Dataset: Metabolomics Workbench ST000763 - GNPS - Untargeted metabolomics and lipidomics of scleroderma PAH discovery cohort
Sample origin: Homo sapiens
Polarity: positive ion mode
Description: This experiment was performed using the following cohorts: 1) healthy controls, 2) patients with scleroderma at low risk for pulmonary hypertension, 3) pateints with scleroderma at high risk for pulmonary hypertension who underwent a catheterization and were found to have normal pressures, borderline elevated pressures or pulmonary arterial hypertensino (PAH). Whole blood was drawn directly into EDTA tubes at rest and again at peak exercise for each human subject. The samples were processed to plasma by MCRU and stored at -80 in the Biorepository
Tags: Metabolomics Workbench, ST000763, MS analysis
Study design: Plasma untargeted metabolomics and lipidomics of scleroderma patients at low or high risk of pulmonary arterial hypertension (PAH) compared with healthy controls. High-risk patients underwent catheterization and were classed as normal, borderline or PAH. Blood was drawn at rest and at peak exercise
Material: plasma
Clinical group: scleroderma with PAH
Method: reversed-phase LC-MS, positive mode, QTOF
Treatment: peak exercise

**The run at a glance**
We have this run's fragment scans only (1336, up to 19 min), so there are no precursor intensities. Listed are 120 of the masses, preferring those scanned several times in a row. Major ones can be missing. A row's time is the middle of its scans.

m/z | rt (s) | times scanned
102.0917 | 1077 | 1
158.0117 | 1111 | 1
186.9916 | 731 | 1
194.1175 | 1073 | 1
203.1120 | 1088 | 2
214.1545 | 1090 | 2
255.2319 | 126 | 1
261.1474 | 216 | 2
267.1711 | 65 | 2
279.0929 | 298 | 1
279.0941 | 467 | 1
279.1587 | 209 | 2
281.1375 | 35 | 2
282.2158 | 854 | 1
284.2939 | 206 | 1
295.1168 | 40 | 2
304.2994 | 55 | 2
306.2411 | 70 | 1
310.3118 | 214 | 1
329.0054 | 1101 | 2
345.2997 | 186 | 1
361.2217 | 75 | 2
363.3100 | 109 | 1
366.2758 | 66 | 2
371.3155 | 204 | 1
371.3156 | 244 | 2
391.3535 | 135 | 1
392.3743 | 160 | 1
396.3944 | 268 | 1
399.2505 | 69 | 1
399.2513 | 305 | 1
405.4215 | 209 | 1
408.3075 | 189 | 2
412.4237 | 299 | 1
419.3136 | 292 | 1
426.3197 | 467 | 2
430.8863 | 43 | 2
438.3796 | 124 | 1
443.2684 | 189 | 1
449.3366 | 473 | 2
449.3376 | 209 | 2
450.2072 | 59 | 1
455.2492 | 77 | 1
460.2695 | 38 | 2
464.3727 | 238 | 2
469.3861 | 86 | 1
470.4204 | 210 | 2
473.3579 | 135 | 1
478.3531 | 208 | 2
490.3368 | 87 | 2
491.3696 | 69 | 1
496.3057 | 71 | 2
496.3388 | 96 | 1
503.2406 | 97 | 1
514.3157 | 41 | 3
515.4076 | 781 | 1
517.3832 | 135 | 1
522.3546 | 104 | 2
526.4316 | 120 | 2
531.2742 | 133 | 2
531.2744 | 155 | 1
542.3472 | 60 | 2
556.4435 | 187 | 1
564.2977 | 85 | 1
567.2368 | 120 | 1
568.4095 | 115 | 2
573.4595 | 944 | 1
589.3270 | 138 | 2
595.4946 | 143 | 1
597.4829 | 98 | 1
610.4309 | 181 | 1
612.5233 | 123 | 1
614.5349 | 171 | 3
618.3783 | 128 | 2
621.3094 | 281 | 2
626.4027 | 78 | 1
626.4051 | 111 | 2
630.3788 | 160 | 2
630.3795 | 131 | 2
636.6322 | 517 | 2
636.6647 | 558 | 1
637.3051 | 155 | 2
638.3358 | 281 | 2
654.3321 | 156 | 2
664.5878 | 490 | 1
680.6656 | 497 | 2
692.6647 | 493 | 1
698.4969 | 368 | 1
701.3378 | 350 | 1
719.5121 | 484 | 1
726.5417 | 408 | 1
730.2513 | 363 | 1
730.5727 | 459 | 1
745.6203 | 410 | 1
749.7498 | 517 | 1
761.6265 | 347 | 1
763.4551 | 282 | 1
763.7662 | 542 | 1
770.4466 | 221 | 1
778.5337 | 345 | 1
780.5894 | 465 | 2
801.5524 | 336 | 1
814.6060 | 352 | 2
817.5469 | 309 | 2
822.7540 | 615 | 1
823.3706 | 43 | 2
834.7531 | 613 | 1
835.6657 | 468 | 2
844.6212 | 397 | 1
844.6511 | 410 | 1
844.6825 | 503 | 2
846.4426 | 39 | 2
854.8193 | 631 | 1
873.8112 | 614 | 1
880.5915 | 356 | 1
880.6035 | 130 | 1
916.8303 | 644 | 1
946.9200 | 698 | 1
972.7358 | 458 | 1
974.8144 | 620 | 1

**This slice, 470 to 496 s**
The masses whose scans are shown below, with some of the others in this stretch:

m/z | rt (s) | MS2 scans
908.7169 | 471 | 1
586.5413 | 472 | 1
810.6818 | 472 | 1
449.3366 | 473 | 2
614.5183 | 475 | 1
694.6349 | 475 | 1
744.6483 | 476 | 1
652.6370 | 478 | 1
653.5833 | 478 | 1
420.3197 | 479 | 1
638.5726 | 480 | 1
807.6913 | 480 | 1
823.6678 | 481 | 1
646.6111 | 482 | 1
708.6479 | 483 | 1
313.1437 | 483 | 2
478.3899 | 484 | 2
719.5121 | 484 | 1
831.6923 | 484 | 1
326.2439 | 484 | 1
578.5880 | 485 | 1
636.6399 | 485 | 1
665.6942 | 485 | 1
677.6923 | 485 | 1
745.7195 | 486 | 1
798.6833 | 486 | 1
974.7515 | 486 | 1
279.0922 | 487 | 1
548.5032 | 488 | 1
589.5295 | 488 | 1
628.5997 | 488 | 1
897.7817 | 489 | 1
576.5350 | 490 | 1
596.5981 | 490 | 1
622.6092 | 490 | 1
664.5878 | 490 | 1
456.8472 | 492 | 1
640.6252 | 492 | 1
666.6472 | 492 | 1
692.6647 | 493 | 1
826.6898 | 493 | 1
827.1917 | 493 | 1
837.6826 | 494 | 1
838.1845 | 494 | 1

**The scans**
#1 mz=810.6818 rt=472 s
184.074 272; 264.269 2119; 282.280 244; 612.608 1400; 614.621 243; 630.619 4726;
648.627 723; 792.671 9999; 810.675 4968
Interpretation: Tentatively the lipid HexCer 42:2;O2 (C48H91NO8, [M+H]+).
Peak formulas, by exact mass: 264.269 = C18H34N+ | 612.608 = C42H78NO+ | 630.619 = C42H80NO2+ | 648.627 = C42H82NO3+ | 792.671 = C48H90NO7+ (loss of H2O) | 810.675 = C48H92NO8+ (precursor)

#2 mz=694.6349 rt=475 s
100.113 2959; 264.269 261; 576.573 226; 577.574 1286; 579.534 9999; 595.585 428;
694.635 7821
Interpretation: Tentative composition C43H84NO5+.
Peak formulas, by exact mass: 100.113 = C6H14N+ | 577.574 = C42H73+ | 579.534 = C37H71O4+ | 595.585 = C42H75O+ | 694.635 = C43H84NO5+ (precursor)

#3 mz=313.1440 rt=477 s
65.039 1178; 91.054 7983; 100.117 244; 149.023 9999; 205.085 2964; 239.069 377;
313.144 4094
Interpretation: [M+H]+ of C19H20O4; probably Benzyl butyl phthalate, CCCCOC(=O)c1ccccc1C(=O)OCc1ccccc1 or a near isomer.
Peak formulas, by exact mass: 65.039 = C5H5+ | 91.054 = C7H7+ | 149.023 = C8H5O3+ | 205.085 = C12H13O3+ | 313.144 = C19H21O4+ (precursor)
Ranked candidates for C19H20O4 [M+H]+: Benzyl butyl phthalate, CCCCOC(=O)c1ccccc1C(=O)OCc1ccccc1 0.45 | not listed 0.55

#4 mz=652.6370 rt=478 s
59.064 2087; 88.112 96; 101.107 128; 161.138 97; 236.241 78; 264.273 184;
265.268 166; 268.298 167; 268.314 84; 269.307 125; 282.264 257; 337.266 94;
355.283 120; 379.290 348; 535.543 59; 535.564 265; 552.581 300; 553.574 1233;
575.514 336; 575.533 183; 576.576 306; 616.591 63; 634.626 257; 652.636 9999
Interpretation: Precursor loses H2O to 634.626. Fragments with one fitting formula: 101.107 C5H13N2+.

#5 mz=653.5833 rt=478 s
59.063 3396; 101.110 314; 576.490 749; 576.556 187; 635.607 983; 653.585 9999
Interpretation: Tentative composition C39H77N2O5+. This scan alone may not settle the call.

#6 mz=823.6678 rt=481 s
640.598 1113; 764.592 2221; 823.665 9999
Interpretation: [M+Na]+ of SM 41:1;O2, C46H93N2O6P.
Peak formulas, by exact mass: 764.592 = C43H84NNaO6P+ (loss of C3H9N) | 823.665 = C46H93N2NaO6P+ (precursor)

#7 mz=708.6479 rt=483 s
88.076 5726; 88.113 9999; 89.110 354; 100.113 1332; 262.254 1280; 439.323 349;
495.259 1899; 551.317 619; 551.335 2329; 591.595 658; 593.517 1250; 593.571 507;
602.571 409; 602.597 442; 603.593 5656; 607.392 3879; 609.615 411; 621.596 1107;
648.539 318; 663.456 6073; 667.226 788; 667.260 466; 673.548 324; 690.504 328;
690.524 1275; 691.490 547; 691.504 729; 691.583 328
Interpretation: Fragments with one fitting formula: 100.113 C6H14N+, 88.113 C5H14N+, 88.076 C4H10NO+.

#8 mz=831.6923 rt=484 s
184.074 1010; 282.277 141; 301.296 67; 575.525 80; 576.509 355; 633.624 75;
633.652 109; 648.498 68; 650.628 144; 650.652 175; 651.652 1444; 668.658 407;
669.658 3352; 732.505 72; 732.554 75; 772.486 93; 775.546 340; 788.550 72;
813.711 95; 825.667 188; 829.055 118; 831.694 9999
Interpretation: Ion C47H96N2O7P+, likely [M+H]+ of C47H95N2O7P; structure open. This scan alone may not settle the call.
Peak formulas, by exact mass: 184.074 = C5H15NO4P+ | 282.277 = C18H36NO+ | 576.509 = C33H71NO4P+ | 650.628 = C45H80NO+ | 651.652 = C45H83N2+ | 668.658 = C42H86NO4+ | 669.658 = C46H85O2+ | 831.694 = C47H96N2O7P+ (precursor)

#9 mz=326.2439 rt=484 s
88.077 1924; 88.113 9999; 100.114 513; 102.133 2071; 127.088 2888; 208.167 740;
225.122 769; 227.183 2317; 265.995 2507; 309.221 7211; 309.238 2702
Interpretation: Tentative composition C17H32N3O3+.

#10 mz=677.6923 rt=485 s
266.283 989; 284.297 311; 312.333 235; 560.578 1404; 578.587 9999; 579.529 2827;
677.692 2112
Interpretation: Likely inorganic or metal-containing ion. This scan alone may not settle the call.

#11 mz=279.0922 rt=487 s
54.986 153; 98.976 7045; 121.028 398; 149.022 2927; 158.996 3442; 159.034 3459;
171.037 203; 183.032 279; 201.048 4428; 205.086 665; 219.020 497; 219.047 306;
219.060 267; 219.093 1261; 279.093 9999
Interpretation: Composition C18H16OP+; not identified further. Much of the strong signal is not assigned to this ion.

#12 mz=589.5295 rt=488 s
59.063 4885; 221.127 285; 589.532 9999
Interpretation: Composition C37H69N2O3+; not identified further. Another ion of the same compound would help confirm this.

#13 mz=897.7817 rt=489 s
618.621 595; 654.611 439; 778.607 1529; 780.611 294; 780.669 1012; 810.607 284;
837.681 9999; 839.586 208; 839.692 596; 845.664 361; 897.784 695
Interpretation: Tentative composition C53H105N2O8+. Much of the strong signal is not assigned to this ion.

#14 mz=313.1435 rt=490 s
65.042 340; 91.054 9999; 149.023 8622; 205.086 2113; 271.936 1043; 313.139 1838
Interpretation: [M+H]+ of C19H20O4; probably Benzyl butyl phthalate, CCCCOC(=O)c1ccccc1C(=O)OCc1ccccc1 or a near isomer.
Peak formulas, by exact mass: 91.054 = C7H7+ | 149.023 = C8H5O3+ | 205.086 = C12H13O3+
Ranked candidates for C19H20O4 [M+H]+: Benzyl butyl phthalate, CCCCOC(=O)c1ccccc1C(=O)OCc1ccccc1 0.45 | not listed 0.55

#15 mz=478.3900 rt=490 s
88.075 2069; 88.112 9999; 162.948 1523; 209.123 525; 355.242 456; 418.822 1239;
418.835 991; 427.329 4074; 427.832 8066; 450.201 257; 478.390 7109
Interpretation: Tentative composition C29H52NO4+. This scan alone may not settle the call.

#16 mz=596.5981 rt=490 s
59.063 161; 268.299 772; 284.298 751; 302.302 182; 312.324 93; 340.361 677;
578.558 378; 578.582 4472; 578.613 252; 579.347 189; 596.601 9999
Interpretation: Tentative composition C38H78NO3+. Another ion of the same compound would help confirm this.

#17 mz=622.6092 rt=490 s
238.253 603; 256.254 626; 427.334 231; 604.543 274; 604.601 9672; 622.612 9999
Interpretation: Tentative composition C40H80NO3+.
Peak formulas, by exact mass: 238.253 = C16H32N+ | 604.601 = C40H78NO2+ (loss of H2O) | 622.612 = C40H80NO3+ (precursor)

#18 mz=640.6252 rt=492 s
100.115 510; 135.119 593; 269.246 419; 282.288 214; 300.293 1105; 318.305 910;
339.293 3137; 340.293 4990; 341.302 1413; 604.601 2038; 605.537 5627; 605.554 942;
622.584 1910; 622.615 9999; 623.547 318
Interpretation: Tentative composition C40H82NO4+. This scan alone may not settle the call.

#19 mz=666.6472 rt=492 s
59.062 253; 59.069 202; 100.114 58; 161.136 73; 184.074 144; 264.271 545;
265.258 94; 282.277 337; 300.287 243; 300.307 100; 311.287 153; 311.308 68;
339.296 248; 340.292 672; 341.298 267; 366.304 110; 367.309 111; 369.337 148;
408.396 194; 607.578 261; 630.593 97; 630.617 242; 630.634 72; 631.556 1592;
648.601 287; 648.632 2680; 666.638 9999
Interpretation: Likely inorganic or metal-containing ion. This scan alone may not settle the call.

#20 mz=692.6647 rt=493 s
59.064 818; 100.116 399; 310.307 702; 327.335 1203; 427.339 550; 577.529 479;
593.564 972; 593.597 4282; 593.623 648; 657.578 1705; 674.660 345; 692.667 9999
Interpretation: Likely inorganic or metal-containing ion. This scan alone may not settle the call.

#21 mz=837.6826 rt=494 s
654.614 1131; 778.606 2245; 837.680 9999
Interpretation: Likely the lipid SM 42:1;O2 (C47H95N2O6P, [M+Na]+).
Peak formulas, by exact mass: 778.606 = C44H86NNaO6P+ (loss of C3H9N) | 837.680 = C47H95N2NaO6P+ (precursor)

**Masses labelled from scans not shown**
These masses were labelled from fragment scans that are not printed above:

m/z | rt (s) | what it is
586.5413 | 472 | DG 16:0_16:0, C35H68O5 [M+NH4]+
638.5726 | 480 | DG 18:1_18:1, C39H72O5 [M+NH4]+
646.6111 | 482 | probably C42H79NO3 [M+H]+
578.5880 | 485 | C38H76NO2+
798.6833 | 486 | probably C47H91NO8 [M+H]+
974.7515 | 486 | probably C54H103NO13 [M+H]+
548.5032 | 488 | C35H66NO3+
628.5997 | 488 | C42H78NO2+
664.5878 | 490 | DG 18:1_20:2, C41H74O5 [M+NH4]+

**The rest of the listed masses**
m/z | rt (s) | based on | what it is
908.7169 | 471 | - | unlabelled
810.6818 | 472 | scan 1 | tentatively HexCer 42:2;O2, C48H91NO8 [M+H]+
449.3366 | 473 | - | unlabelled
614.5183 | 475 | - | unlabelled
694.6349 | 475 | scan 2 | tentatively C43H84NO5+
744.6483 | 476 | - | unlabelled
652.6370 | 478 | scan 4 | unlabelled
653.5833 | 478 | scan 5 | tentatively C39H77N2O5+
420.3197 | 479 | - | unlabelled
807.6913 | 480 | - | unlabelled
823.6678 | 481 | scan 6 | SM 41:1;O2, C46H93N2O6P [M+Na]+
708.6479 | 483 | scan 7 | unlabelled
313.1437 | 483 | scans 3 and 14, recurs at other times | likely Benzyl butyl phthalate or an isomer, C19H20O4 [M+H]+, usually a lab contaminant (perhaps background, or a peak's tail)
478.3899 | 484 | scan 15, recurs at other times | tentatively C29H52NO4+ (perhaps background, or a peak's tail)
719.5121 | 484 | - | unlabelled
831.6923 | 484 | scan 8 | probably C47H95N2O7P [M+H]+
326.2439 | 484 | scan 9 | tentatively C17H32N3O3+
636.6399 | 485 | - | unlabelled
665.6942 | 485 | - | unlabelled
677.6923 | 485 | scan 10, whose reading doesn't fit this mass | unlabelled
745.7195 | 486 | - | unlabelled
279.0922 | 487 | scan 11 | probably C18H16OP+ (the spectrum may be mixed)
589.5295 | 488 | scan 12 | probably C37H69N2O3+
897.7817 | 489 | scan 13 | tentatively C53H105N2O8+ (the spectrum may be mixed)
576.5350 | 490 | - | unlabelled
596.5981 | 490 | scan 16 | tentatively C38H78NO3+
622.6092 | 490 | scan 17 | tentatively C40H80NO3+
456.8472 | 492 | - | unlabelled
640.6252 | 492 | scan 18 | tentatively C40H82NO4+
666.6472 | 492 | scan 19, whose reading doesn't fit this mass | unlabelled
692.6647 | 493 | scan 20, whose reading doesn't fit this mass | unlabelled
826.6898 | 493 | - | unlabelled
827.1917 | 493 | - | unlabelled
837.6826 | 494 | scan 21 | likely SM 42:1;O2, C47H95N2O6P [M+Na]+
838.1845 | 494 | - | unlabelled